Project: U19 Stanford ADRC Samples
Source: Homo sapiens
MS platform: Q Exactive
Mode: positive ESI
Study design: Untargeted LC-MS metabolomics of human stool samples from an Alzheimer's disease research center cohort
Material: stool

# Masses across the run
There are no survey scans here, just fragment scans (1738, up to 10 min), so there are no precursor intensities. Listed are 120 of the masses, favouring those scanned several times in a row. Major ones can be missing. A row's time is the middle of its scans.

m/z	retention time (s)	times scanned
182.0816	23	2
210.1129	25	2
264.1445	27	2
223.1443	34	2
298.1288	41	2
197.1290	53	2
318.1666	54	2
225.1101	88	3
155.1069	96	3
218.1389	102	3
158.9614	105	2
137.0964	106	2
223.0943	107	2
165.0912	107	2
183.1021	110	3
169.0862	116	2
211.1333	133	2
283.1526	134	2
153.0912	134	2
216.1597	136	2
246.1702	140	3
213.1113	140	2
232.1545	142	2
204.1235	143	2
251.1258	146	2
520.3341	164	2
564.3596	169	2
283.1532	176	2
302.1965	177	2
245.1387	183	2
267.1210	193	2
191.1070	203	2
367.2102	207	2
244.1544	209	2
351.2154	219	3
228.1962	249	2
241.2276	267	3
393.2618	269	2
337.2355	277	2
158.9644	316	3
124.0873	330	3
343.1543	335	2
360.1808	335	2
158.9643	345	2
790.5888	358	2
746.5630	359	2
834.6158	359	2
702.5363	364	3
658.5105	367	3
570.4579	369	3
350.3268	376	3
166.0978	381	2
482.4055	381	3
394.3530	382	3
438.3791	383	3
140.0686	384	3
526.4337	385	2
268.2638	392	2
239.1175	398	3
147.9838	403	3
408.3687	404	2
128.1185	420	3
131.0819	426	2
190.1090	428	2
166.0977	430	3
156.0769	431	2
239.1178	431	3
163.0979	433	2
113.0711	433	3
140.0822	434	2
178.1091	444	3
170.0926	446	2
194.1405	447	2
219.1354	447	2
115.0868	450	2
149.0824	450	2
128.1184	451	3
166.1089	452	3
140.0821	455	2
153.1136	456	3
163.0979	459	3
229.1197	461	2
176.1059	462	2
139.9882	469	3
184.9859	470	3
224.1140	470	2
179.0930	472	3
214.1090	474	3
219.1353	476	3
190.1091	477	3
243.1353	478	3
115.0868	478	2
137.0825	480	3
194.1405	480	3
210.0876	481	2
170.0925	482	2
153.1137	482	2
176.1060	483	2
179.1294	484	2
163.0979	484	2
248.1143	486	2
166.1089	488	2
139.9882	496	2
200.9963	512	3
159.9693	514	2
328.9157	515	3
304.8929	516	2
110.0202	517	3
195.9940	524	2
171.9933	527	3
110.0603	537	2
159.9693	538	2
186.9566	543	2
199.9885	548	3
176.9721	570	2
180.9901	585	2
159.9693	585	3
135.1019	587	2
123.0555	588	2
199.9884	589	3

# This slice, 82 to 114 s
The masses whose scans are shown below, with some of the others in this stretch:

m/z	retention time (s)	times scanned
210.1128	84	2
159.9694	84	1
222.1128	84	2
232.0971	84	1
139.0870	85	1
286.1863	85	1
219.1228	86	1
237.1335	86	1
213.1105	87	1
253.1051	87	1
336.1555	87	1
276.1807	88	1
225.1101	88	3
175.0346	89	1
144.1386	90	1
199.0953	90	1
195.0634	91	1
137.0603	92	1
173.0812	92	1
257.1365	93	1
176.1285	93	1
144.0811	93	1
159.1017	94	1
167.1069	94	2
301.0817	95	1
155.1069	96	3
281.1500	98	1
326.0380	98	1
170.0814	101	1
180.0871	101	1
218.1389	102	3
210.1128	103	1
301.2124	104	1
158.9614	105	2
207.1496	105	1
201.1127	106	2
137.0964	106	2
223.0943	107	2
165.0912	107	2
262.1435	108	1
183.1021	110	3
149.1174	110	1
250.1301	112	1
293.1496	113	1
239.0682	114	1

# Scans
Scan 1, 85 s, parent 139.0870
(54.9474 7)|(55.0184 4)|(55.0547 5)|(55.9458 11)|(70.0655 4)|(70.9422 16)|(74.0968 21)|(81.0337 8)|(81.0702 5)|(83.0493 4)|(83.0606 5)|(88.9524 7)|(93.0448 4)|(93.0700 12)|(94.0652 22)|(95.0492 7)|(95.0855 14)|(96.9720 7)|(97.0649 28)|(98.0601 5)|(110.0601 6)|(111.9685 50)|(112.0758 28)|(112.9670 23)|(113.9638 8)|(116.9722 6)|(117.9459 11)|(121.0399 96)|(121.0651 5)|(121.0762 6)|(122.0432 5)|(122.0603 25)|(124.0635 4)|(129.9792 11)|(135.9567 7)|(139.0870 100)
Best ion formula, uncertain: C7H11N2O+.

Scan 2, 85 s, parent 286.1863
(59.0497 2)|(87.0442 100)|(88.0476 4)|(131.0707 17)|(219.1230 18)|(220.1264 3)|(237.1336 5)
C11H28NO7+; most likely C11H24O7 as [M+NH4]+. No structure assigned.
Annotated peaks:
87.0442 = C4H7O2+
131.0707 = C6H11O3+
219.1230 = C10H19O5+
237.1336 = C10H21O6+
Possible structures for C11H24O7 [M+NH4]+ (probability):
COC(O)COCCOCCOCCOCCO, p=15%
not listed, p=85%

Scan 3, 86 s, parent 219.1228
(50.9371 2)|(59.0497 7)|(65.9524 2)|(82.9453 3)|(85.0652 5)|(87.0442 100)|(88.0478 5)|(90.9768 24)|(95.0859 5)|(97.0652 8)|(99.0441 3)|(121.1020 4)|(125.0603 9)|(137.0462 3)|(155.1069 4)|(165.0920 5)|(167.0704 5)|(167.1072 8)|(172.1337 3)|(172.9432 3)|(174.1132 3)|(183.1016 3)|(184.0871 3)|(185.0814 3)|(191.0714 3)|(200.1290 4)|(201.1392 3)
C10H19O5+; most likely C10H18O5 as [M+H]+. No structure assigned.
Annotated peaks:
59.0497 = C3H7O+
85.0652 = C5H9O+
87.0442 = C4H7O2+
95.0859 = C7H11+
97.0652 = C6H9O+
125.0603 = C7H9O2+
155.1069 = C9H15O2+
165.0920 = C10H13O2+
167.0704 = C9H11O3+

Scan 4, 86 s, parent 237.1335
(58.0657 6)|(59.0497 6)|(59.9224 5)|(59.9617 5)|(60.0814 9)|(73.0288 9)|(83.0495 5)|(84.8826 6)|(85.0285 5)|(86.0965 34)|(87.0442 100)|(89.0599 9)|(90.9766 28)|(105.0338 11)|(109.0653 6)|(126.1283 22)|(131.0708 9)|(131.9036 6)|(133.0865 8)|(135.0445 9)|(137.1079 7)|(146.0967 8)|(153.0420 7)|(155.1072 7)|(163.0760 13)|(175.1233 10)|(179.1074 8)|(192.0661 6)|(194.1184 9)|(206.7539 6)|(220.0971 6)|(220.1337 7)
Small ions: 137.1079 C8H13N2+, 133.0865 C6H13O3+, 131.0708 C6H11O3+, 126.1283 C8H16N+, 89.0599 C4H9O2+, 87.0442 C4H7O2+, 86.0965 C5H12N+, 73.0288 C3H5O2+, 60.0814 C3H10N+, 59.0497 C3H7O+, 58.0657 C3H8N+. Commonly read as 86.0965 (leucine or isoleucine immonium), though other structures fit.

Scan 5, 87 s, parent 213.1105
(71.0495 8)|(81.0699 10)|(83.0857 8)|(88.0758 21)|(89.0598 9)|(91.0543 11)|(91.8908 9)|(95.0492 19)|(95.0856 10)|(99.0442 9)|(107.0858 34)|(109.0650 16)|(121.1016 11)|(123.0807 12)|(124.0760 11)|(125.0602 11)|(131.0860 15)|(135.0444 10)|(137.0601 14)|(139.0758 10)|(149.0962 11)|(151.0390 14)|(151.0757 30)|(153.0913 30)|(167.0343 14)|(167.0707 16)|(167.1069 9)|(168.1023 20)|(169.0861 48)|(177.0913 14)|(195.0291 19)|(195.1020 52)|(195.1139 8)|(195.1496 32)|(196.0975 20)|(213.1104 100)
Best ion formula, uncertain: C9H18NaO4+. This ion alone may not settle the call.

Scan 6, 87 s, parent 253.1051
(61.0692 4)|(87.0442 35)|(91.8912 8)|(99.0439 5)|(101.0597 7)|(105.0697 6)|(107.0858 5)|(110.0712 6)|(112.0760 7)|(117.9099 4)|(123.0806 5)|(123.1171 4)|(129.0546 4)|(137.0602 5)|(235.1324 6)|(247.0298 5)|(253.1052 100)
C11H18NaO5+; most likely C11H18O5 as [M+Na]+. No structure assigned. This ion alone may not settle the call.
Annotated peaks:
87.0442 = C4H7O2+
99.0439 = C5H7O2+
101.0597 = C5H9O2+
105.0697 = C8H9+
107.0858 = C8H11+
123.0806 = C8H11O+
123.1171 = C9H15+
129.0546 = C6H9O3+
137.0602 = C8H9O2+
253.1052 = C11H18NaO5+ (precursor)

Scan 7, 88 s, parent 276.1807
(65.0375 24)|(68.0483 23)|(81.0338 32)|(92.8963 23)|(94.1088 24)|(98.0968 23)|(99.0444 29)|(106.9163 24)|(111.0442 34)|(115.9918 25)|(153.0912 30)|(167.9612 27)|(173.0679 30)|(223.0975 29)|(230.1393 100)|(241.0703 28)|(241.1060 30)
Best ion formula, uncertain: C13H26NO5+. A better scan would help confirm this.

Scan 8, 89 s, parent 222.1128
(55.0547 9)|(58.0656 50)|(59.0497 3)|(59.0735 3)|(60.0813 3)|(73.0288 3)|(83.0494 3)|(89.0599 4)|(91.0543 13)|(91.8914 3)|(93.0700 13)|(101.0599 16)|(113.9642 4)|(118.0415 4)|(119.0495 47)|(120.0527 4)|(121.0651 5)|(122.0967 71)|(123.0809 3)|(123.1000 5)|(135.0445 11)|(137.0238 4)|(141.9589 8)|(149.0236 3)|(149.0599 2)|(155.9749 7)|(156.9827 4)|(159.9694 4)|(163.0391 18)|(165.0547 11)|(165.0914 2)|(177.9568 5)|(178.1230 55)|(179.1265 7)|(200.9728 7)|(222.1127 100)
The ion is C12H16NO3+.
Annotated peaks:
55.0547 = C4H7+
58.0656 = C3H8N+
59.0497 = C3H7O+
60.0813 = C3H10N+
73.0288 = C3H5O2+
91.0543 = C7H7+
93.0700 = C7H9+
101.0599 = C5H9O2+
119.0495 = C8H7O+
121.0651 = C8H9O+
122.0967 = C8H12N+
135.0445 = C8H7O2+
137.0238 = C7H5O3+
163.0391 = C9H7O3+
165.0547 = C9H9O3+
178.1230 = C11H16NO+
222.1127 = C12H16NO3+ (precursor)

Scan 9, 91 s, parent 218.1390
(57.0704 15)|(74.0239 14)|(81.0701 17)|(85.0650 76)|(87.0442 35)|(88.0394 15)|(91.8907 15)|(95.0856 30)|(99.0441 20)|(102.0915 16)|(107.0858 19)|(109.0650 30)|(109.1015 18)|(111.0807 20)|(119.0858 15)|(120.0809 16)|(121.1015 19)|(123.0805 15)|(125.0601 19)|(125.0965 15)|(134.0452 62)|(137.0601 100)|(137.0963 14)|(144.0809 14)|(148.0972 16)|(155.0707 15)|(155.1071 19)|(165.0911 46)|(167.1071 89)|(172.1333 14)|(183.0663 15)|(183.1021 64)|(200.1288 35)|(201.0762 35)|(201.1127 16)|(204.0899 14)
The ion is C10H20NO4+.
Annotated peaks:
57.0704 = C4H9+
81.0701 = C6H9+
85.0650 = C5H9O+
87.0442 = C4H7O2+
95.0856 = C7H11+
99.0441 = C5H7O2+
107.0858 = C8H11+
109.0650 = C7H9O+
109.1015 = C8H13+
111.0807 = C7H11O+
119.0858 = C9H11+
121.1015 = C9H13+
123.0805 = C8H11O+
125.0601 = C7H9O2+
125.0965 = C8H13O+
137.0601 = C8H9O2+
137.0963 = C9H13O+
155.0707 = C8H11O3+
155.1071 = C9H15O2+
165.0911 = C10H13O2+
172.1333 = C9H18NO2+
183.1021 = C10H15O3+
200.1288 = C10H18NO3+
201.1127 = C10H17O4+

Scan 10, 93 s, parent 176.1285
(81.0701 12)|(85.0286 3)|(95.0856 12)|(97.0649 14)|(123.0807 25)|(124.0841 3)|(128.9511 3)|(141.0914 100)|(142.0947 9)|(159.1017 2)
C8H18NO3+; most likely C8H14O3 as [M+NH4]+. No structure assigned.
Annotated peaks:
81.0701 = C6H9+
95.0856 = C7H11+
97.0649 = C6H9O+
123.0807 = C8H11O+
141.0914 = C8H13O2+

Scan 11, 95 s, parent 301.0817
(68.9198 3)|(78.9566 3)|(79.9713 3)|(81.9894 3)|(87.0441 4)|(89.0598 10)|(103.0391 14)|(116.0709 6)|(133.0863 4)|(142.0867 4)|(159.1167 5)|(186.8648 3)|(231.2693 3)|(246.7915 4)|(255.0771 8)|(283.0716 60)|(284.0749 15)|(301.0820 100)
C15H13N2O5+; most likely C15H12N2O5 as [M+H]+. No structure assigned.
Annotated peaks:
87.0441 = C4H7O2+
103.0391 = C4H7O3+
255.0771 = C14H11N2O3+
283.0716 = C15H11N2O4+
301.0820 = C15H13N2O5+ (precursor)
Possible structures for C15H12N2O5 [M+H]+ (probability):
CN(C)c1ccc2nc3c(C(=O)O)cc(=O)c(O)c-3oc2c1, p=43%
not listed, p=57%

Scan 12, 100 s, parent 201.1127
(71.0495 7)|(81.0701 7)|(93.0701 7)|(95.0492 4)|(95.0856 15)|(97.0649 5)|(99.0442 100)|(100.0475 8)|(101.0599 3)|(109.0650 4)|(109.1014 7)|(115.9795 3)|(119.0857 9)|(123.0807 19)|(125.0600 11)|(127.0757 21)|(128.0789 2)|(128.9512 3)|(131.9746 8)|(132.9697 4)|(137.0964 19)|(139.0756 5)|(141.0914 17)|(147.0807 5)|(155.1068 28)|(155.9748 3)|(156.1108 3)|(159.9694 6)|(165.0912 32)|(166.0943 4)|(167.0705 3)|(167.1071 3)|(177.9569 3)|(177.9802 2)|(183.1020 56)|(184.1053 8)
The ion is C10H17O4+.
Annotated peaks:
71.0495 = C4H7O+
81.0701 = C6H9+
93.0701 = C7H9+
95.0856 = C7H11+
97.0649 = C6H9O+
99.0442 = C5H7O2+
109.0650 = C7H9O+
109.1014 = C8H13+
119.0857 = C9H11+
123.0807 = C8H11O+
125.0600 = C7H9O2+
127.0757 = C7H11O2+
137.0964 = C9H13O+
139.0756 = C8H11O2+
141.0914 = C8H13O2+
147.0807 = C10H11O+
155.1068 = C9H15O2+
165.0912 = C10H13O2+
183.1020 = C10H15O3+

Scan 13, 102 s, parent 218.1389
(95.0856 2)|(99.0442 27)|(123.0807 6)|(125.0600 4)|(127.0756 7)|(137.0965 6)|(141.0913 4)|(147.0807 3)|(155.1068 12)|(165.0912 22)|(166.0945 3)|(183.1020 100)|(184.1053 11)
C10H20NO4+; most likely C10H16O4 as [M+NH4]+. No structure assigned.
Annotated peaks:
99.0442 = C5H7O2+
123.0807 = C8H11O+
125.0600 = C7H9O2+
127.0756 = C7H11O2+
137.0965 = C9H13O+
141.0913 = C8H13O2+
155.1068 = C9H15O2+
165.0912 = C10H13O2+
183.1020 = C10H15O3+
Possible structures for C10H16O4 [M+NH4]+ (probability):
6,9-dioxo-decanoic acid, CC(=O)CCC(=O)CCCCC(=O)O, p=18%
not listed, p=82%

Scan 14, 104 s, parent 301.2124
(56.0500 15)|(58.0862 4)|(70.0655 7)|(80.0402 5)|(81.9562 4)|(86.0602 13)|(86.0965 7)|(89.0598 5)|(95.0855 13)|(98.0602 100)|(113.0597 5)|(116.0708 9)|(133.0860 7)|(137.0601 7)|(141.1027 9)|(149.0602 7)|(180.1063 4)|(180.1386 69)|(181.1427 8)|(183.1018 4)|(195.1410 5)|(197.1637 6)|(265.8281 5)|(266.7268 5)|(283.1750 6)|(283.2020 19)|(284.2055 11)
The ion is C15H29N2O4+.
Annotated peaks:
56.0500 = C3H6N+
70.0655 = C4H8N+
86.0602 = C4H8NO+
86.0965 = C5H12N+
95.0855 = C7H11+
98.0602 = C5H8NO+
113.0597 = C6H9O2+
116.0708 = C5H10NO2+
137.0601 = C8H9O2+
141.1027 = C7H13N2O+
149.0602 = C9H9O2+
180.1386 = C11H18NO+
183.1018 = C10H15O3+
283.2020 = C15H27N2O3+

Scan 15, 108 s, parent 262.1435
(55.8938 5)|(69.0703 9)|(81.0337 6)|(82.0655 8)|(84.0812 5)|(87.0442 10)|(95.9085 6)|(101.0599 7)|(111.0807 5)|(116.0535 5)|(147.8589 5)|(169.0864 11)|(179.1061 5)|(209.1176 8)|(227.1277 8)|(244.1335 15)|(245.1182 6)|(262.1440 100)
Best ion formula, uncertain: C15H20NO3+.
Annotated peaks:
69.0703 = C5H9+
81.0337 = C5H5O+
82.0655 = C5H8N+
84.0812 = C5H10N+
87.0442 = C4H7O2+
101.0599 = C5H9O2+
111.0807 = C7H11O+
169.0864 = C9H13O3+
179.1061 = C11H15O2+
209.1176 = C12H17O3+
244.1335 = C15H18NO2+
245.1182 = C15H17O3+
262.1440 = C15H20NO3+ (precursor)

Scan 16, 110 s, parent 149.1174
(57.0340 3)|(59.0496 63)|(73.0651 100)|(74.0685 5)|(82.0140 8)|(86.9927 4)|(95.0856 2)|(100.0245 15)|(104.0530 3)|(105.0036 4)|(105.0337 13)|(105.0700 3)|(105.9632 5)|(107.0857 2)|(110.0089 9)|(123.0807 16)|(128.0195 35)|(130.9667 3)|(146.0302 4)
C7H17O3+; most likely C7H16O3 as [M+H]+. No structure assigned.
Annotated peaks:
59.0496 = C3H7O+
73.0651 = C4H9O+

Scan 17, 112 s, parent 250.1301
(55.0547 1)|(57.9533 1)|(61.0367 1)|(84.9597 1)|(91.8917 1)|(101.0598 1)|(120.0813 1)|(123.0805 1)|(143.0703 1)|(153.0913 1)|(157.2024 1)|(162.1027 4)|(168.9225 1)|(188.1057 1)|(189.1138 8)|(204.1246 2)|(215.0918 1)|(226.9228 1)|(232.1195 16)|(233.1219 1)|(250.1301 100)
Best ion formula, uncertain: C11H16N5O2+.
Annotated peaks:
55.0547 = C4H7+
101.0598 = C5H9O2+
120.0813 = C8H10N+
123.0805 = C8H11O+
162.1027 = C9H12N3+
189.1138 = C10H13N4+
204.1246 = C10H14N5+
232.1195 = C11H14N5O+
250.1301 = C11H16N5O2+ (precursor)

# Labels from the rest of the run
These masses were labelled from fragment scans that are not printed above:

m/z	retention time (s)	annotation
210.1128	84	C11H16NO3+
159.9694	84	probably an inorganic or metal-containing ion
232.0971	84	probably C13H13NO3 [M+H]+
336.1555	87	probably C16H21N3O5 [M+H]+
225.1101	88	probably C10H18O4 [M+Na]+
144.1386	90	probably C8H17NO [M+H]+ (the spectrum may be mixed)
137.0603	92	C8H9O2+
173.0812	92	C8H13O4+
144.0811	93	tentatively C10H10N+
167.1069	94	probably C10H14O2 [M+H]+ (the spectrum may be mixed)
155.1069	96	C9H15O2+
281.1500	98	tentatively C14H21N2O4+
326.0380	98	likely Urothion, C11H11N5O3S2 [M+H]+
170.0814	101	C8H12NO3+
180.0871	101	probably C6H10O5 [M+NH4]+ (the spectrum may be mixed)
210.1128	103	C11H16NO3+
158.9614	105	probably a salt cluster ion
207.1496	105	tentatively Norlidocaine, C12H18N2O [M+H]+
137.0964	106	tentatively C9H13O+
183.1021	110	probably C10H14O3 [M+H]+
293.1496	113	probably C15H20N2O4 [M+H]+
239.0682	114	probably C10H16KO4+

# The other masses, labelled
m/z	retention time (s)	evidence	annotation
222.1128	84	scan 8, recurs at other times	C12H16NO3+ (perhaps background, or a peak's tail)
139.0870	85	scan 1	tentatively C7H11N2O+
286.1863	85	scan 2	probably C11H24O7 [M+NH4]+
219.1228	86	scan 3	probably C10H18O5 [M+H]+
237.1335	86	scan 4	unlabelled
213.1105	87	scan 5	tentatively C9H18NaO4+
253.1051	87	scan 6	probably C11H18O5 [M+Na]+
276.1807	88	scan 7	tentatively C13H26NO5+
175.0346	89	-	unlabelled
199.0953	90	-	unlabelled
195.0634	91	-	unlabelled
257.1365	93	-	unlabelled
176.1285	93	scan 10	probably C8H14O3 [M+NH4]+
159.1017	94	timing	probably [M+H]+ of the molecule that gives 176.1285 (C8H14O3)
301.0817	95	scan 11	probably C15H12N2O5 [M+H]+
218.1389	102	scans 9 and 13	probably C10H16O4 [M+NH4]+
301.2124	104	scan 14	C15H29N2O4+
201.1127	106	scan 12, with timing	probably [M+H]+ of the molecule that gives 218.1389 (C10H16O4)
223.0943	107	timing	probably [M+Na]+ of the molecule that gives 218.1389 (C10H16O4)
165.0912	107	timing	probably [M+H-2H2O]+ of the molecule that gives 218.1389 (C10H16O4)
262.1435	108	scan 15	tentatively C15H20NO3+
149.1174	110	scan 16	probably C7H16O3 [M+H]+
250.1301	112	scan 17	tentatively C11H16N5O2+

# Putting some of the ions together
- At 93 s, 2 masses probably come from one molecule, C8H14O3: 176.1285 [M+NH4]+ and 159.1017 [M+H]+.
- At 102 s, 4 masses probably come from one molecule, C10H16O4: 218.1389 [M+NH4]+, 201.1127 [M+H]+, 223.0943 [M+Na]+ and 165.0912 [M+H-2H2O]+.